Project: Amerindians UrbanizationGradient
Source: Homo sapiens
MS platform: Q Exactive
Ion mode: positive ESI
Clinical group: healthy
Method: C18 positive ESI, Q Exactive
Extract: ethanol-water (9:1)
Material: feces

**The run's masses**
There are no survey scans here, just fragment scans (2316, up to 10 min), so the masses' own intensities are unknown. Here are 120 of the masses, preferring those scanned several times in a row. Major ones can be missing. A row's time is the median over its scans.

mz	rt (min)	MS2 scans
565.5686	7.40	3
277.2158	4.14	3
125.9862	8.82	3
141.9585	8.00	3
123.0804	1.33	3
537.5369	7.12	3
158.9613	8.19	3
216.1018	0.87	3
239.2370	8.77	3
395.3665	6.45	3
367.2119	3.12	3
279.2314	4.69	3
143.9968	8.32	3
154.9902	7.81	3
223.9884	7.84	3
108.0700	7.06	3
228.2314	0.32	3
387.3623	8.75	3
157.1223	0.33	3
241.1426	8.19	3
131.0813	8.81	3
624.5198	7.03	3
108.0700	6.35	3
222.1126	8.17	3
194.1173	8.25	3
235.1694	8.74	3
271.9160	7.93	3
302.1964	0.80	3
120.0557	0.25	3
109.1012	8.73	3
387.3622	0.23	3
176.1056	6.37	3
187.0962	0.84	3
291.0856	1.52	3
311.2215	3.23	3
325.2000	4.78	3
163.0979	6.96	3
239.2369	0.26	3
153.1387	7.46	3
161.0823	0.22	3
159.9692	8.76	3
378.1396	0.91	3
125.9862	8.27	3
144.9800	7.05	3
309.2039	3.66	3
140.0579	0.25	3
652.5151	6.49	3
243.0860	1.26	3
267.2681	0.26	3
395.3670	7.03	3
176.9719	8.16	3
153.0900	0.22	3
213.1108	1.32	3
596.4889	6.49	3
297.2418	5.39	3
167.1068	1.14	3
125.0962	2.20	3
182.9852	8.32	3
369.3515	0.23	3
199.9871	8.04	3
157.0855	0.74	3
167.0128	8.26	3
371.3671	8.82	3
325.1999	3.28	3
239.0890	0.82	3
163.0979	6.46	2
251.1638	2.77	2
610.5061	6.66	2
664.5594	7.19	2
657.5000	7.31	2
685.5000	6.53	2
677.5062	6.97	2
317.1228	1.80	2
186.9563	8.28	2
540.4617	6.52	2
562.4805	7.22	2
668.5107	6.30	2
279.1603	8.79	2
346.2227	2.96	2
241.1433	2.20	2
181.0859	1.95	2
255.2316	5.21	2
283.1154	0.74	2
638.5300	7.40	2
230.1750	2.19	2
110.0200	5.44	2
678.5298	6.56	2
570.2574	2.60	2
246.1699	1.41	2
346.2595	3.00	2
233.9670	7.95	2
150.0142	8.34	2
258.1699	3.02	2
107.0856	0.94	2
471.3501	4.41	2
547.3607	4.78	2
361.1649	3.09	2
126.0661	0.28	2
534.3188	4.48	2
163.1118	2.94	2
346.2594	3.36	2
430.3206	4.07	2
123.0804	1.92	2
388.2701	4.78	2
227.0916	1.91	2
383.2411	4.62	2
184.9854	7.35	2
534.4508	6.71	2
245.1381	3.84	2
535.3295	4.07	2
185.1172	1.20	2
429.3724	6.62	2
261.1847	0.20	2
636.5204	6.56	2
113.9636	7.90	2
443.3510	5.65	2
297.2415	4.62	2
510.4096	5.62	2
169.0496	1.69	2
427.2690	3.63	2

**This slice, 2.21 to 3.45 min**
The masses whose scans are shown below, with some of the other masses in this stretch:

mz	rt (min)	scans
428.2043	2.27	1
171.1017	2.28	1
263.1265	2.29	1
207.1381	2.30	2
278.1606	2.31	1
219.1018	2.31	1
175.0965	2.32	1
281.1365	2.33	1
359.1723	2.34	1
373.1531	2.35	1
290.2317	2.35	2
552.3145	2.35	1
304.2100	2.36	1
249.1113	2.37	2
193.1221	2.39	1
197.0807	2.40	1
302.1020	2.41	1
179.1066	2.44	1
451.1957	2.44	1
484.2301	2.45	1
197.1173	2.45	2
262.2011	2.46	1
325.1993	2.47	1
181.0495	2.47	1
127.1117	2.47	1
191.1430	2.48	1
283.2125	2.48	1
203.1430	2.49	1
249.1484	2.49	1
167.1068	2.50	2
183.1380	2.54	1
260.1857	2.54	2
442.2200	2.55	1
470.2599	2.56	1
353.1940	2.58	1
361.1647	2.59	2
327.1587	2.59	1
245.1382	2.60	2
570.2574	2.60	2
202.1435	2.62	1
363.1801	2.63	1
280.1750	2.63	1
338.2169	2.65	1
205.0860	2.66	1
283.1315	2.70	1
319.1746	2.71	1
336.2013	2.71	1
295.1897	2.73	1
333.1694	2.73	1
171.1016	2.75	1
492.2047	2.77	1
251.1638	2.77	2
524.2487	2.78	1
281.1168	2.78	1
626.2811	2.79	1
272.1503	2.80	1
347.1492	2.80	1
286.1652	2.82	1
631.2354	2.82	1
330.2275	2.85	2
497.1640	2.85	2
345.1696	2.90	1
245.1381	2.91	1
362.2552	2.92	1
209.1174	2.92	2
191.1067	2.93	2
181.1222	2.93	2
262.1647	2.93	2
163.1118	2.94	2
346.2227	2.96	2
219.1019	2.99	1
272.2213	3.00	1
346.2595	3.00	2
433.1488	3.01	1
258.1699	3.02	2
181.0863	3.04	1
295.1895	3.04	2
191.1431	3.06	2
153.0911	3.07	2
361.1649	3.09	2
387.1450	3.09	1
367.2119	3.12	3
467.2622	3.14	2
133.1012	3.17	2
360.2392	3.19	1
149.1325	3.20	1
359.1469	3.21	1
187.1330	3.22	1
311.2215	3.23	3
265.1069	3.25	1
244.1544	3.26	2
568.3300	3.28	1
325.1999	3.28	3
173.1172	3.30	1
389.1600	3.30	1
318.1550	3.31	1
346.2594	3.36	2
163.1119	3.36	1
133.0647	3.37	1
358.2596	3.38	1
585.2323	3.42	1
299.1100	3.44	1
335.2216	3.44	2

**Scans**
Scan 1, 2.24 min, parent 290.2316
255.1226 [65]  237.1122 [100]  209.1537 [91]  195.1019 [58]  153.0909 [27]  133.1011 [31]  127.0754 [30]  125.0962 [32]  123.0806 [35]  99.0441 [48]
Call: Tentative composition C15H32NO4+.
Peak assignments:
- 99.0441 C5H7O2+
- 127.0754 C7H11O2+
- 153.0909 C9H13O2+
- 209.1537 C13H21O2+

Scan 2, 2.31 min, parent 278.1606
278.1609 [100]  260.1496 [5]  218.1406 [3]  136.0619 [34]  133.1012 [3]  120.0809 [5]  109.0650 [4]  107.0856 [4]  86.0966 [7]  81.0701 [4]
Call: Tentative composition C13H20N5O2+. Class: Imidazopyrimidines.
Ranked candidates for C13H19N5O2 [M+H]+:
- Nc1ncnc2c1ncn2C1CCC(CO)C(CO)C1: 4%
- CC1(C)C(CO)C(CO)C1n1cnc2c(N)ncnc21: 4%
- 9-[2-(2,2-dimethyl-1,3-dioxan-5-yl)ethyl]purin-2-amine, CC1(C)OCC(CCn2cnc3cnc(N)nc32)CO1: 3%
- not listed: 89%
Peak assignments:
- 81.0701 C6H9+
- 86.0966 C5H12N+
- 107.0856 C8H11+
- 109.0650 C7H9O+
- 120.0809 C8H10N+
- 136.0619 C5H6N5+
- 218.1406 C11H16N5+
- 260.1496 C13H18N5O+
- 278.1609 C13H20N5O2+ precursor

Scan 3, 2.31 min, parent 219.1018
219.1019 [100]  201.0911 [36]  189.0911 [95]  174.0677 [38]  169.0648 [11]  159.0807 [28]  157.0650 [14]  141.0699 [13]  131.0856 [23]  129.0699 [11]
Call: Composition C13H15O3+; not identified further.
Peak assignments:
- 129.0699 C10H9+
- 131.0856 C10H11+
- 141.0699 C11H9+
- 157.0650 C11H9O+
- 159.0807 C11H11O+
- 169.0648 C12H9O+
- 174.0677 C11H10O2+•
- 189.0911 C12H13O2+
- 201.0911 C13H13O2+
- 219.1019 C13H15O3+ precursor

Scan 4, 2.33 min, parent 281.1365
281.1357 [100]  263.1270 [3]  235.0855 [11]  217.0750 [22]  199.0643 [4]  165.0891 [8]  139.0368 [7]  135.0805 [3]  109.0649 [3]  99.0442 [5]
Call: Tentative composition C13H22NaO5+. Another ion of the same compound would help confirm this.
Peak assignments:
- 99.0442 C5H7O2+
- 109.0649 C7H9O+
- 135.0805 C9H11O+
- 139.0368 C5H8NaO3+
- 165.0891 C8H14NaO2+
- 263.1270 C13H20NaO4+
- 281.1357 C13H22NaO5+ precursor

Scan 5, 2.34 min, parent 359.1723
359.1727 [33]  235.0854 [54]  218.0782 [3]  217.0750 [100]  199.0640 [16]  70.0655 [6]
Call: Reads as metal adduct ion. This scan alone may not settle the call.

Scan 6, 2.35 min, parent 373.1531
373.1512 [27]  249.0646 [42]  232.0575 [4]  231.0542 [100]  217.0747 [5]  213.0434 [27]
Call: Reads as metal adduct ion.

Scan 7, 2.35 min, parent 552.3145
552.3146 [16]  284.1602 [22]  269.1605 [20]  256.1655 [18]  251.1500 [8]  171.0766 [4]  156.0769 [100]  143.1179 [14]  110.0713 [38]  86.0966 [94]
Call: Composition C25H42N7O7+; not identified further. Class: Polypeptides.
Peak assignments:
- 86.0966 C5H12N+
- 110.0713 C5H8N3+
- 143.1179 C7H15N2O+
- 156.0769 C6H10N3O2+
- 171.0766 C7H11N2O3+
- 256.1655 C12H22N3O3+
- 284.1602 C13H22N3O4+
- 552.3146 C25H42N7O7+ precursor

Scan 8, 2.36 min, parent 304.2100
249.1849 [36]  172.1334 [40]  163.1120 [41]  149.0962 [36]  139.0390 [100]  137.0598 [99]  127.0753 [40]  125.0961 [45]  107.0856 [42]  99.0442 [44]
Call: Tentative composition C15H30NO5+. This scan alone may not settle the call.
Peak assignments:
- 99.0442 C5H7O2+
- 107.0856 C8H11+
- 127.0753 C7H11O2+
- 137.0598 C8H9O2+
- 139.0390 C7H7O3+
- 149.0962 C10H13O+
- 163.1120 C11H15O+
- 172.1334 C9H18NO2+

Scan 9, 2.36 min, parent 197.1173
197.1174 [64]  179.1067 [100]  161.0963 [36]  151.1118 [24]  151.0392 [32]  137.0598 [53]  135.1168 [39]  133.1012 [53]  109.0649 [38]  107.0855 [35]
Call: Tentative: Loliolide (C11H16O3, [M+H]+), OC1CC(C)(C)C2=CC(=O)OC2(C)C1, or a close isomer.
Peak assignments:
- 107.0855 C8H11+
- 109.0649 C7H9O+
- 137.0598 C8H9O2+
- 151.1118 C10H15O+
- 161.0963 C11H13O+
- 179.1067 C11H15O2+
- 197.1174 C11H17O3+ precursor

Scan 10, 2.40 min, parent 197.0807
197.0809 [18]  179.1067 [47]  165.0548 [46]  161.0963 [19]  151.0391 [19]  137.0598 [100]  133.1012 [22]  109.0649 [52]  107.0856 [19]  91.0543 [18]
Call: Composition C10H13O4+; not identified further.
Peak assignments:
- 91.0543 C7H7+
- 107.0856 C8H11+
- 109.0649 C7H9O+
- 137.0598 C8H9O2+
- 151.0391 C8H7O3+
- 165.0548 C9H9O3+
- 197.0809 C10H13O4+ precursor

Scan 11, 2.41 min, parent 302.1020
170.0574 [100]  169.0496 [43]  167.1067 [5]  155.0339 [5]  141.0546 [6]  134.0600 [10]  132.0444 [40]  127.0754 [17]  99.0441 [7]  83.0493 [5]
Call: Tentative composition C16H16NO5+.
Peak assignments:
- 83.0493 C5H7O+
- 99.0441 C5H7O2+
- 127.0754 C7H11O2+
- 132.0444 C8H6NO+
- 134.0600 C8H8NO+
- 141.0546 C7H9O3+
- 155.0339 C7H7O4+
- 169.0496 C8H9O4+
- 170.0574 C8H10O4+•

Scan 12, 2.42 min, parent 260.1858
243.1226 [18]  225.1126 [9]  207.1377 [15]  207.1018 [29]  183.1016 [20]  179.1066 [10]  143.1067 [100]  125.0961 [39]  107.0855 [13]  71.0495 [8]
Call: Ion C13H26NO4+, likely [M+NH4]+ of C13H22O4; structure open.
Peak assignments:
- 71.0495 C4H7O+
- 107.0855 C8H11+
- 143.1067 C8H15O2+
- 179.1066 C11H15O2+
- 183.1016 C10H15O3+
- 207.1377 C13H19O2+

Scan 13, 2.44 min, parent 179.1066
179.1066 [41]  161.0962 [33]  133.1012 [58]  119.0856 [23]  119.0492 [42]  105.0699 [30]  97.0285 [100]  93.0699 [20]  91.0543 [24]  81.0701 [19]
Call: Appears at about the same time as scan 9, and together they fit one molecule, C11H16O3, as [M+H]+ there and [M+H-H2O]+ here. So this ion is probably C11H15O2+.
Peak assignments:
- 81.0701 C6H9+
- 91.0543 C7H7+
- 93.0699 C7H9+
- 97.0285 C5H5O2+
- 105.0699 C8H9+
- 119.0492 C8H7O+
- 119.0856 C9H11+
- 161.0962 C11H13O+
- 179.1066 C11H15O2+ precursor

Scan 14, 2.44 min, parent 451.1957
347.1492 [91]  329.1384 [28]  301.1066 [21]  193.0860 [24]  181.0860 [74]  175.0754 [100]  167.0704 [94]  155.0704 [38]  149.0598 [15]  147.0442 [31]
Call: Ion C23H31O9+, likely [M+H]+ of C23H30O9; structure open.
Peak assignments:
- 147.0442 C9H7O2+
- 149.0598 C9H9O2+
- 155.0704 C8H11O3+
- 167.0704 C9H11O3+
- 175.0754 C11H11O2+
- 181.0860 C10H13O3+
- 193.0860 C11H13O3+
- 301.1066 C17H17O5+
- 329.1384 C19H21O5+
- 347.1492 C19H23O6+

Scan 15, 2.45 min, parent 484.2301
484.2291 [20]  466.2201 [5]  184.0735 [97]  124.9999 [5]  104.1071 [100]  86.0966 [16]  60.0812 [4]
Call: Ion C20H39NO10P+, likely [M+H]+ of C20H38NO10P; structure open.
Ranked candidates for C20H38NO10P [M+H]+:
- CCCCCC(=O)OCC(COP(=O)([O-])OCC[N+](C)(C)C)OC(=O)CCCCC(=O)O (in silico): 4%
- CCCCCCC(=O)OCC(COP(=O)([O-])OCC[N+](C)(C)C)OC(=O)CCCC(=O)O (in silico): 4%
- CCCCCC(=O)OC(COC(=O)CCCCC(=O)O)COP(=O)([O-])OCC[N+](C)(C)C (in silico): 3%
- not listed: 89%
Peak assignments:
- 60.0812 C3H10N+
- 86.0966 C5H12N+
- 104.1071 C5H14NO+
- 124.9999 C2H6O4P+
- 184.0735 C5H15NO4P+
- 466.2201 C20H37NO9P+
- 484.2291 C20H39NO10P+ precursor

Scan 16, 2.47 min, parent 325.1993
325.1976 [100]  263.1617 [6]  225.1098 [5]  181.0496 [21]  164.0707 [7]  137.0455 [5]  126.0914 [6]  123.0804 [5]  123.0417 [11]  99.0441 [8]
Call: No confident formula. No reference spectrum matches.

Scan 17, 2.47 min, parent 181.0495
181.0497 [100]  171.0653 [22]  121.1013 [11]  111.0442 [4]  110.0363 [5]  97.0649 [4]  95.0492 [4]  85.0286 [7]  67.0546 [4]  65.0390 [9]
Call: Tentatively Syringic acid, COc1cc(C(=O)O)cc(OC)c1O (C9H10O5, [M+H-H2O]+).
Ranked candidates for C9H10O5 [M+H-H2O]+:
- Syringic acid, COc1cc(C(=O)O)cc(OC)c1O: 56%
- 3-Hydroxy-4,5-dimethoxybenzoic acid, COc1cc(C(=O)O)cc(O)c1OC: 5%
- not listed: 39%
Peak assignments:
- 65.0390 C5H5+
- 67.0546 C5H7+
- 85.0286 C4H5O2+
- 95.0492 C6H7O+
- 97.0649 C6H9O+
- 110.0363 C6H6O2+•
- 111.0442 C6H7O2+
- 181.0497 C9H9O4+ precursor

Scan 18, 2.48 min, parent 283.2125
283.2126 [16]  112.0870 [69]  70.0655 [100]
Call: Tentative formulas, best first: C14H27N4O2+ 0.67. The first would be C14H26N4O2 as [M+H]+. Assuming C14H27N4O2+: assigned product ions: 112.0870 C5H10N3+, 70.0655 C4H8N+. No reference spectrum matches.

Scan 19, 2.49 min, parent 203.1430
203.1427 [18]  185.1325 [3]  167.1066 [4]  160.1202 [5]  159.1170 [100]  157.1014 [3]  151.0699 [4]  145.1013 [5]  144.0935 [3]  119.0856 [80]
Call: Composition C14H19O+; not identified further.
Peak assignments:
- 119.0856 C9H11+
- 145.1013 C11H13+
- 159.1170 C12H15+
- 203.1427 C14H19O+ precursor

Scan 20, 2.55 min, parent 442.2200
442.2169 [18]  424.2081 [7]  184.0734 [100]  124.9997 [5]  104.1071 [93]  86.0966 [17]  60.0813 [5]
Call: Ion C18H37NO9P+, likely [M+H]+ of C18H36NO9P; structure open. Class: Glycerophospholipids.
Peak assignments:
- 60.0813 C3H10N+
- 86.0966 C5H12N+
- 104.1071 C5H14NO+
- 124.9997 C2H6O4P+
- 184.0734 C5H15NO4P+
- 424.2081 C18H35NO8P+
- 442.2169 C18H37NO9P+ precursor

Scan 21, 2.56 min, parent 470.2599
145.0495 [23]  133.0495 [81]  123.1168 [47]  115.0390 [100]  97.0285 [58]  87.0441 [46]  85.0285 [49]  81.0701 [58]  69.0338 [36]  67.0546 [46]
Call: Ion C20H40NO11+, likely [M+NH4]+ of C20H36O11; structure open.
Peak assignments:
- 67.0546 C5H7+
- 69.0338 C4H5O+
- 81.0701 C6H9+
- 85.0285 C4H5O2+
- 87.0441 C4H7O2+
- 97.0285 C5H5O2+
- 115.0390 C5H7O3+
- 123.1168 C9H15+
- 133.0495 C5H9O4+
- 145.0495 C6H9O4+

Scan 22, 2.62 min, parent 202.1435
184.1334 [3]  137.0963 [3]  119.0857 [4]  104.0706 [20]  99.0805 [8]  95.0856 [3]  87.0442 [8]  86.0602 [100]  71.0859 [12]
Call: C10H19NO3, [M+H]+: GABA-C6:0 or an isomer (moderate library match). CCCCCC(=O)NCCCC(=O)O.
Peak assignments:
- 86.0602 C4H8NO+
- 87.0442 C4H7O2+
- 99.0805 C6H11O+
- 104.0706 C4H10NO2+

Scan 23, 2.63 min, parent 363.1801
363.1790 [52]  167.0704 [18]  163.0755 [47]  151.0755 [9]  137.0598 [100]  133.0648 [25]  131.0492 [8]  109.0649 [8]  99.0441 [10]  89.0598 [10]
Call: Composition C20H27O6+; not identified further.
Peak assignments:
- 89.0598 C4H9O2+
- 99.0441 C5H7O2+
- 109.0649 C7H9O+
- 131.0492 C9H7O+
- 133.0648 C9H9O+
- 137.0598 C8H9O2+
- 151.0755 C9H11O2+
- 163.0755 C10H11O2+
- 167.0704 C9H11O3+
- 363.1790 C20H27O6+ precursor

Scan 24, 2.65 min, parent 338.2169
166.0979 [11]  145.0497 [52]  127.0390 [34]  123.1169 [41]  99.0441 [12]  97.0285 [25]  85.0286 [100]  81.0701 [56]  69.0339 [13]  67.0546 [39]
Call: Ion C15H32NO7+, likely [M+NH4]+ of C15H28O7; structure open.
Peak assignments:
- 67.0546 C5H7+
- 69.0339 C4H5O+
- 81.0701 C6H9+
- 85.0286 C4H5O2+
- 97.0285 C5H5O2+
- 99.0441 C5H7O2+
- 123.1169 C9H15+
- 127.0390 C6H7O3+
- 145.0497 C6H9O4+

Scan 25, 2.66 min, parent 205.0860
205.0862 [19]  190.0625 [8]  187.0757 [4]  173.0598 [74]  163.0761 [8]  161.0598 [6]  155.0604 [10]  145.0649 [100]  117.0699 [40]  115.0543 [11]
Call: Level 3: related to the [M+H-H2O]+ ion of Sinapyl alcohol, COc1cc(C=CCO)cc(OC)c1O, with +C (+12.0000 Da). Ion formula C12H13O3+. Treat the relationship as a lead only.
Peak assignments:
- 115.0543 C9H7+
- 117.0699 C9H9+
- 145.0649 C10H9O+
- 161.0598 C10H9O2+
- 173.0598 C11H9O2+
- 205.0862 C12H13O3+ precursor

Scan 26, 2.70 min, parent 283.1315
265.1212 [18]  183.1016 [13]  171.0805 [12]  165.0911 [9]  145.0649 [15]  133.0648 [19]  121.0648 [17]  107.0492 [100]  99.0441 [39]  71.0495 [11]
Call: Tentative composition C18H19O3+. This scan alone may not settle the call.
Peak assignments:
- 71.0495 C4H7O+
- 99.0441 C5H7O2+
- 107.0492 C7H7O+
- 121.0648 C8H9O+
- 133.0648 C9H9O+
- 145.0649 C10H9O+
- 165.0911 C10H13O2+
- 171.0805 C12H11O+
- 183.1016 C10H15O3+
- 265.1212 C18H17O2+

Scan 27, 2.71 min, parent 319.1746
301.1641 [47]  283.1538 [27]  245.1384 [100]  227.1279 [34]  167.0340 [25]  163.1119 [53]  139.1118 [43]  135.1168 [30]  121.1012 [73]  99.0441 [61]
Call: Ion C15H27O7+, likely [M+H]+ of C15H26O7; structure open.
Peak assignments:
- 99.0441 C5H7O2+
- 139.1118 C9H15O+
- 163.1119 C11H15O+
- 167.0340 C8H7O4+
- 227.1279 C12H19O4+
- 245.1384 C12H21O5+
- 283.1538 C15H23O5+
- 301.1641 C15H25O6+

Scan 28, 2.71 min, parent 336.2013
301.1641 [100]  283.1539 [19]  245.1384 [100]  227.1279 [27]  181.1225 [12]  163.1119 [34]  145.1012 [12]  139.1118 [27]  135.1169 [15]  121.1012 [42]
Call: Elutes with scan 27, and the two masses fit one molecule, C15H26O7, as [M+H]+ there and [M+NH4]+ here. That would make the ion C15H30NO7+.
Peak assignments:
- 139.1118 C9H15O+
- 145.1012 C11H13+
- 163.1119 C11H15O+
- 181.1225 C11H17O2+
- 227.1279 C12H19O4+
- 245.1384 C12H21O5+
- 283.1539 C15H23O5+
- 301.1641 C15H25O6+

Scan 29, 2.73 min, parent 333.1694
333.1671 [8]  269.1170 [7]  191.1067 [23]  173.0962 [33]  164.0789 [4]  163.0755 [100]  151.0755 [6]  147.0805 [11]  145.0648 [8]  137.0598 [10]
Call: Composition C19H25O5+; not identified further.
Peak assignments:
- 137.0598 C8H9O2+
- 145.0648 C10H9O+
- 147.0805 C10H11O+
- 151.0755 C9H11O2+
- 163.0755 C10H11O2+
- 173.0962 C12H13O+
- 191.1067 C12H15O2+
- 269.1170 C17H17O3+
- 333.1671 C19H25O5+ precursor

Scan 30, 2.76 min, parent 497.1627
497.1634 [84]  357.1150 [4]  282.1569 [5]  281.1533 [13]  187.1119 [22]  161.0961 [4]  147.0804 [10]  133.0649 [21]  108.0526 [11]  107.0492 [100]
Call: Ion C21H30NaO12+, likely [M+Na]+ of C21H30O12; structure open.
Peak assignments:
- 107.0492 C7H7O+
- 133.0649 C9H9O+
- 147.0804 C10H11O+
- 161.0961 C11H13O+
- 187.1119 C13H15O+
- 281.1533 C19H21O2+
- 357.1150 C14H22NaO9+
- 497.1634 C21H30NaO12+ precursor

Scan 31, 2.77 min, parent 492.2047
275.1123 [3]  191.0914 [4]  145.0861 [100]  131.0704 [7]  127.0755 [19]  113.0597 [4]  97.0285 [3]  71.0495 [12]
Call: Ion C21H34NO12+, likely [M+NH4]+ of C21H30O12; structure open.
Peak assignments:
- 71.0495 C4H7O+
- 113.0597 C6H9O2+
- 127.0755 C7H11O2+
- 131.0704 C6H11O3+
- 145.0861 C7H13O3+

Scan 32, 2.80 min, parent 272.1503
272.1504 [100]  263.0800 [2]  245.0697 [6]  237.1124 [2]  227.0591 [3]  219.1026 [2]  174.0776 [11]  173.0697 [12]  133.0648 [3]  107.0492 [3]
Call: Tentatively 1,N6-4-Oxo-(2E)-nonenal-adenine, CCCCCC(=O)Cc1cnc2c3[nH]cnc3ncn12 (C14H17N5O, [M+H]+).
Ranked candidates for C14H17N5O [M+H]+:
- 1,N6-4-Oxo-(2E)-nonenal-adenine, CCCCCC(=O)Cc1cnc2c3[nH]cnc3ncn12: 61%
- not listed: 39%
Peak assignments:
- 107.0492 C7H7O+
- 133.0648 C9H9O+
- 173.0697 C8H7N5+•
- 174.0776 C8H8N5+
- 237.1124 C14H13N4+
- 272.1504 C14H18N5O+ precursor

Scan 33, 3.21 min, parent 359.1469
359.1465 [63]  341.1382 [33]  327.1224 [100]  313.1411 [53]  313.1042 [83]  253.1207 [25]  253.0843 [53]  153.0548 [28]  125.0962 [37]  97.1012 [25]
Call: Precursor loses CH4O to 327.1224, CH2O2 to 313.1411, C2H6O to 313.1042. By mass alone: 153.0548 C8H9O3+, 97.1012 C7H13+. Tentative formulas, best first: C15H28KO7+ 0.34. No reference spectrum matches.

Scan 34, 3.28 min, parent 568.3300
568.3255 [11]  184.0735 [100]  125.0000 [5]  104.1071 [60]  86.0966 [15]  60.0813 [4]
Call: By mass alone: 104.1071 C5H14NO+, 86.0966 C5H12N+. No confident formula. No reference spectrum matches.

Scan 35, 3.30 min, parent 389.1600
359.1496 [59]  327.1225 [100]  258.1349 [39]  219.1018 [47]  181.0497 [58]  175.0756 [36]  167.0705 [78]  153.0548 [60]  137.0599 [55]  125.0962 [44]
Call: Tentative composition C21H25O7+.
Ranked candidates for C21H24O7 [M+H]+:
- Trachelogenin, COc1cc(CC2(O)C(=O)OCC2Cc2ccc(OC)c(OC)c2)ccc1O: 25%
- Medioresil, COc1cc(C2OCC3C(c4cc(OC)c(O)c(OC)c4)OCC23)ccc1O: 8%
- not listed: 67%
Peak assignments:
- 137.0599 C8H9O2+
- 153.0548 C8H9O3+
- 167.0705 C9H11O3+
- 175.0756 C11H11O2+
- 181.0497 C9H9O4+
- 219.1018 C13H15O3+
- 327.1225 C19H19O5+
- 359.1496 C20H23O6+

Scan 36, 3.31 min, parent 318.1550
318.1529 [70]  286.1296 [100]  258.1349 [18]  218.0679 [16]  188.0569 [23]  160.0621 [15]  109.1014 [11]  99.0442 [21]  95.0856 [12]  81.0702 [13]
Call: Precursor loses CH4O to 286.1296, C2H4O2 to 258.1349. By mass alone: 109.1014 C8H13+, 99.0442 C5H7O2+, 95.0856 C7H11+, 81.0702 C6H9+. Tentative formulas, best first: C14H24NO7+ 0.48; C15H28NO2S2+ 0.15. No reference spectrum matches.

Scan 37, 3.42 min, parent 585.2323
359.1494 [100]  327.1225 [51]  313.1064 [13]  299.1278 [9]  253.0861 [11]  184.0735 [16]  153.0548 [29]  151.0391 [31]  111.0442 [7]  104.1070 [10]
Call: Ion C31H37O11+, likely [M+H]+ of C31H36O11; structure open.
Ranked candidates for C31H36O11 [M+H]+:
- COc1cc(C(=O)C(CO)Oc2c(OC)cc(C3Oc4c(OC)cc(CCCO)cc4C3CO)cc2OC)ccc1O (in silico): 17%
- COC1=CC2(C=C(OC)C1=O)C(CO)C(c1ccc(O)c(OC)c1)OC2C(CO)Oc1ccc(C=CCO)cc1OC: 3%
- not listed: 80%
Peak assignments:
- 111.0442 C6H7O2+
- 151.0391 C8H7O3+
- 153.0548 C8H9O3+
- 253.0861 C16H13O3+
- 299.1278 C18H19O4+
- 313.1064 C18H17O5+
- 327.1225 C19H19O5+
- 359.1494 C20H23O6+

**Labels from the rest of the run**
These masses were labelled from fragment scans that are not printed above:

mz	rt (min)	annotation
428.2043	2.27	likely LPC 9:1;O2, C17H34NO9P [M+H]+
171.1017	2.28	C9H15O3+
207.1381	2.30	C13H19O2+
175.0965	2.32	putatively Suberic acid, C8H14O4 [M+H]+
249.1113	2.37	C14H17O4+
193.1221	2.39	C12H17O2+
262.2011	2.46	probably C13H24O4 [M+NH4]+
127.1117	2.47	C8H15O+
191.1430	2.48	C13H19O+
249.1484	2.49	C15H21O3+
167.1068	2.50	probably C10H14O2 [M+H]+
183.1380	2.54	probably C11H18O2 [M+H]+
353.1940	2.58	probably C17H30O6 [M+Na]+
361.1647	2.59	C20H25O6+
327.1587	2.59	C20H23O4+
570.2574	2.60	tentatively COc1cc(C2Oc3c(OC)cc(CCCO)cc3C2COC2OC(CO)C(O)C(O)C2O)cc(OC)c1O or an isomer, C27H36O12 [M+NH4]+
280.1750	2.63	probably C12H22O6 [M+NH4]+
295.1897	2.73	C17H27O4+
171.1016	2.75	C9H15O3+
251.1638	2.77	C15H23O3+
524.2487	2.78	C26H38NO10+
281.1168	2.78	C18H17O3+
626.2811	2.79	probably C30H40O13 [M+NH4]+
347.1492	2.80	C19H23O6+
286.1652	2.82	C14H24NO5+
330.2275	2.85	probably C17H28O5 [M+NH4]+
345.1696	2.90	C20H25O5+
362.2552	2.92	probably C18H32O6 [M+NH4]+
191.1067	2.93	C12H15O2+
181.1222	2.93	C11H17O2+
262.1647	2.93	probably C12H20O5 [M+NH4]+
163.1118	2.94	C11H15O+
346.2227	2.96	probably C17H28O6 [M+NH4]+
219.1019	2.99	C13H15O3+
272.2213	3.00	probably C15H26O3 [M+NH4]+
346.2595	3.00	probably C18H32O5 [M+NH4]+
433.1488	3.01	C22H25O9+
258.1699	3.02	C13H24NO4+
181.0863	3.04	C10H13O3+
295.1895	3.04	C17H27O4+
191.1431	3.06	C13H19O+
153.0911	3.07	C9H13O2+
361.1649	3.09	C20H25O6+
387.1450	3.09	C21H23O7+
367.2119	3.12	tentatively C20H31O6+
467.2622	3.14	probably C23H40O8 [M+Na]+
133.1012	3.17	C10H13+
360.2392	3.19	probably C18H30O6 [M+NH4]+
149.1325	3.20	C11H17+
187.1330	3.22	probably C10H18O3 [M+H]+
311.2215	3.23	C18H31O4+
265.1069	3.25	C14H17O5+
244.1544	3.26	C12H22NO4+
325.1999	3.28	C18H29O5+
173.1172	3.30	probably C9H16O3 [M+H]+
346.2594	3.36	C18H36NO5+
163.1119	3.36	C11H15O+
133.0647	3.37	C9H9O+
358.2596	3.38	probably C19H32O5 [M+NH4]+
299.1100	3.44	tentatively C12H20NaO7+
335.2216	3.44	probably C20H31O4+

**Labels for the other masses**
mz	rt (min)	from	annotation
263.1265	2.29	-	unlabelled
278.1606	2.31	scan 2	tentatively C13H20N5O2+
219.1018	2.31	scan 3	C13H15O3+
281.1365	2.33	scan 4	tentatively C13H22NaO5+
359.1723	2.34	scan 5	probably a metal adduct ion
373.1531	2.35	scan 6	probably a metal adduct ion
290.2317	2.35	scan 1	tentatively C15H32NO4+
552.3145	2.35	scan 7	C25H42N7O7+
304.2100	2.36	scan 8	tentatively C15H30NO5+
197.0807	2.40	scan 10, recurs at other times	C10H13O4+ (perhaps background, or a peak's tail)
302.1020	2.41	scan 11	tentatively C16H16NO5+
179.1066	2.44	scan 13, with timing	probably [M+H-H2O]+ of the molecule that gives 197.1173 (tentatively Loliolide or an isomer)
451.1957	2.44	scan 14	probably C23H30O9 [M+H]+
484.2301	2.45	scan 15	probably C20H38NO10P [M+H]+
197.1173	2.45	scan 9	tentatively Loliolide or an isomer, C11H16O3 [M+H]+
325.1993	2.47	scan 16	unlabelled
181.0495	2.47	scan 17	tentatively Syringic acid, C9H10O5 [M+H-H2O]+
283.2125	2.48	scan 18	unlabelled
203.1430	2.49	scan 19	C14H19O+
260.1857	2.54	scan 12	probably C13H22O4 [M+NH4]+
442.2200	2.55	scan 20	probably C18H36NO9P [M+H]+
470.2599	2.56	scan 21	probably C20H36O11 [M+NH4]+
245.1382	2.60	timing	probably [M+H-H2O]+ of the molecule that gives 280.1750 (C12H22O6)
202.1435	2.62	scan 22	tentatively GABA-C6:0 or an isomer, C10H19NO3 [M+H]+
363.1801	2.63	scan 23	C20H27O6+
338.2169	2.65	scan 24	probably C15H28O7 [M+NH4]+
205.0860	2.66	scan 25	C12H13O3+
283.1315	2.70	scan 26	tentatively C18H19O3+
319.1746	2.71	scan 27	probably C15H26O7 [M+H]+
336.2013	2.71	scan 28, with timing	probably [M+NH4]+ of the molecule that gives 319.1746 (C15H26O7)
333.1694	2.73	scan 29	C19H25O5+
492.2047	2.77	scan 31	probably C21H30O12 [M+NH4]+
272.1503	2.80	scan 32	tentatively 1,N6-4-Oxo-(2E)-nonenal-adenine, C14H17N5O [M+H]+
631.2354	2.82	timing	probably [M+Na]+ of the molecule that gives 626.2811 (C30H40O13)
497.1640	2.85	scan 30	probably C21H30O12 [M+Na]+
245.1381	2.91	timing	probably [M+H]+ of the molecule that gives 262.1647 (C12H20O5)
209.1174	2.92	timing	probably [M+H-2H2O]+ of the molecule that gives 262.1647 (C12H20O5)
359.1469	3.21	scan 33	unlabelled
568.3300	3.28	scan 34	unlabelled
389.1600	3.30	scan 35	tentatively C21H25O7+
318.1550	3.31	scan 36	unlabelled
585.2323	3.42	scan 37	probably C31H36O11 [M+H]+

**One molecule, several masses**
- At 2.45 min, 2 masses probably come from one molecule, tentatively Loliolide or an isomer (C11H16O3): 197.1173 [M+H]+ and 179.1066 [M+H-H2O]+.
- At 2.63 min, 2 masses probably come from one molecule, C12H22O6: 280.1750 [M+NH4]+ and 245.1382 [M+H-H2O]+.
- At 2.71 min, 2 masses probably come from one molecule, C15H26O7: 319.1746 [M+H]+ and 336.2013 [M+NH4]+.
- At 2.79 min, 2 masses probably come from one molecule, C30H40O13: 626.2811 [M+NH4]+ and 631.2354 [M+Na]+.
- At 2.93 min, 3 masses probably come from one molecule, C12H20O5: 262.1647 [M+NH4]+, 245.1381 [M+H]+ and 209.1174 [M+H-2H2O]+.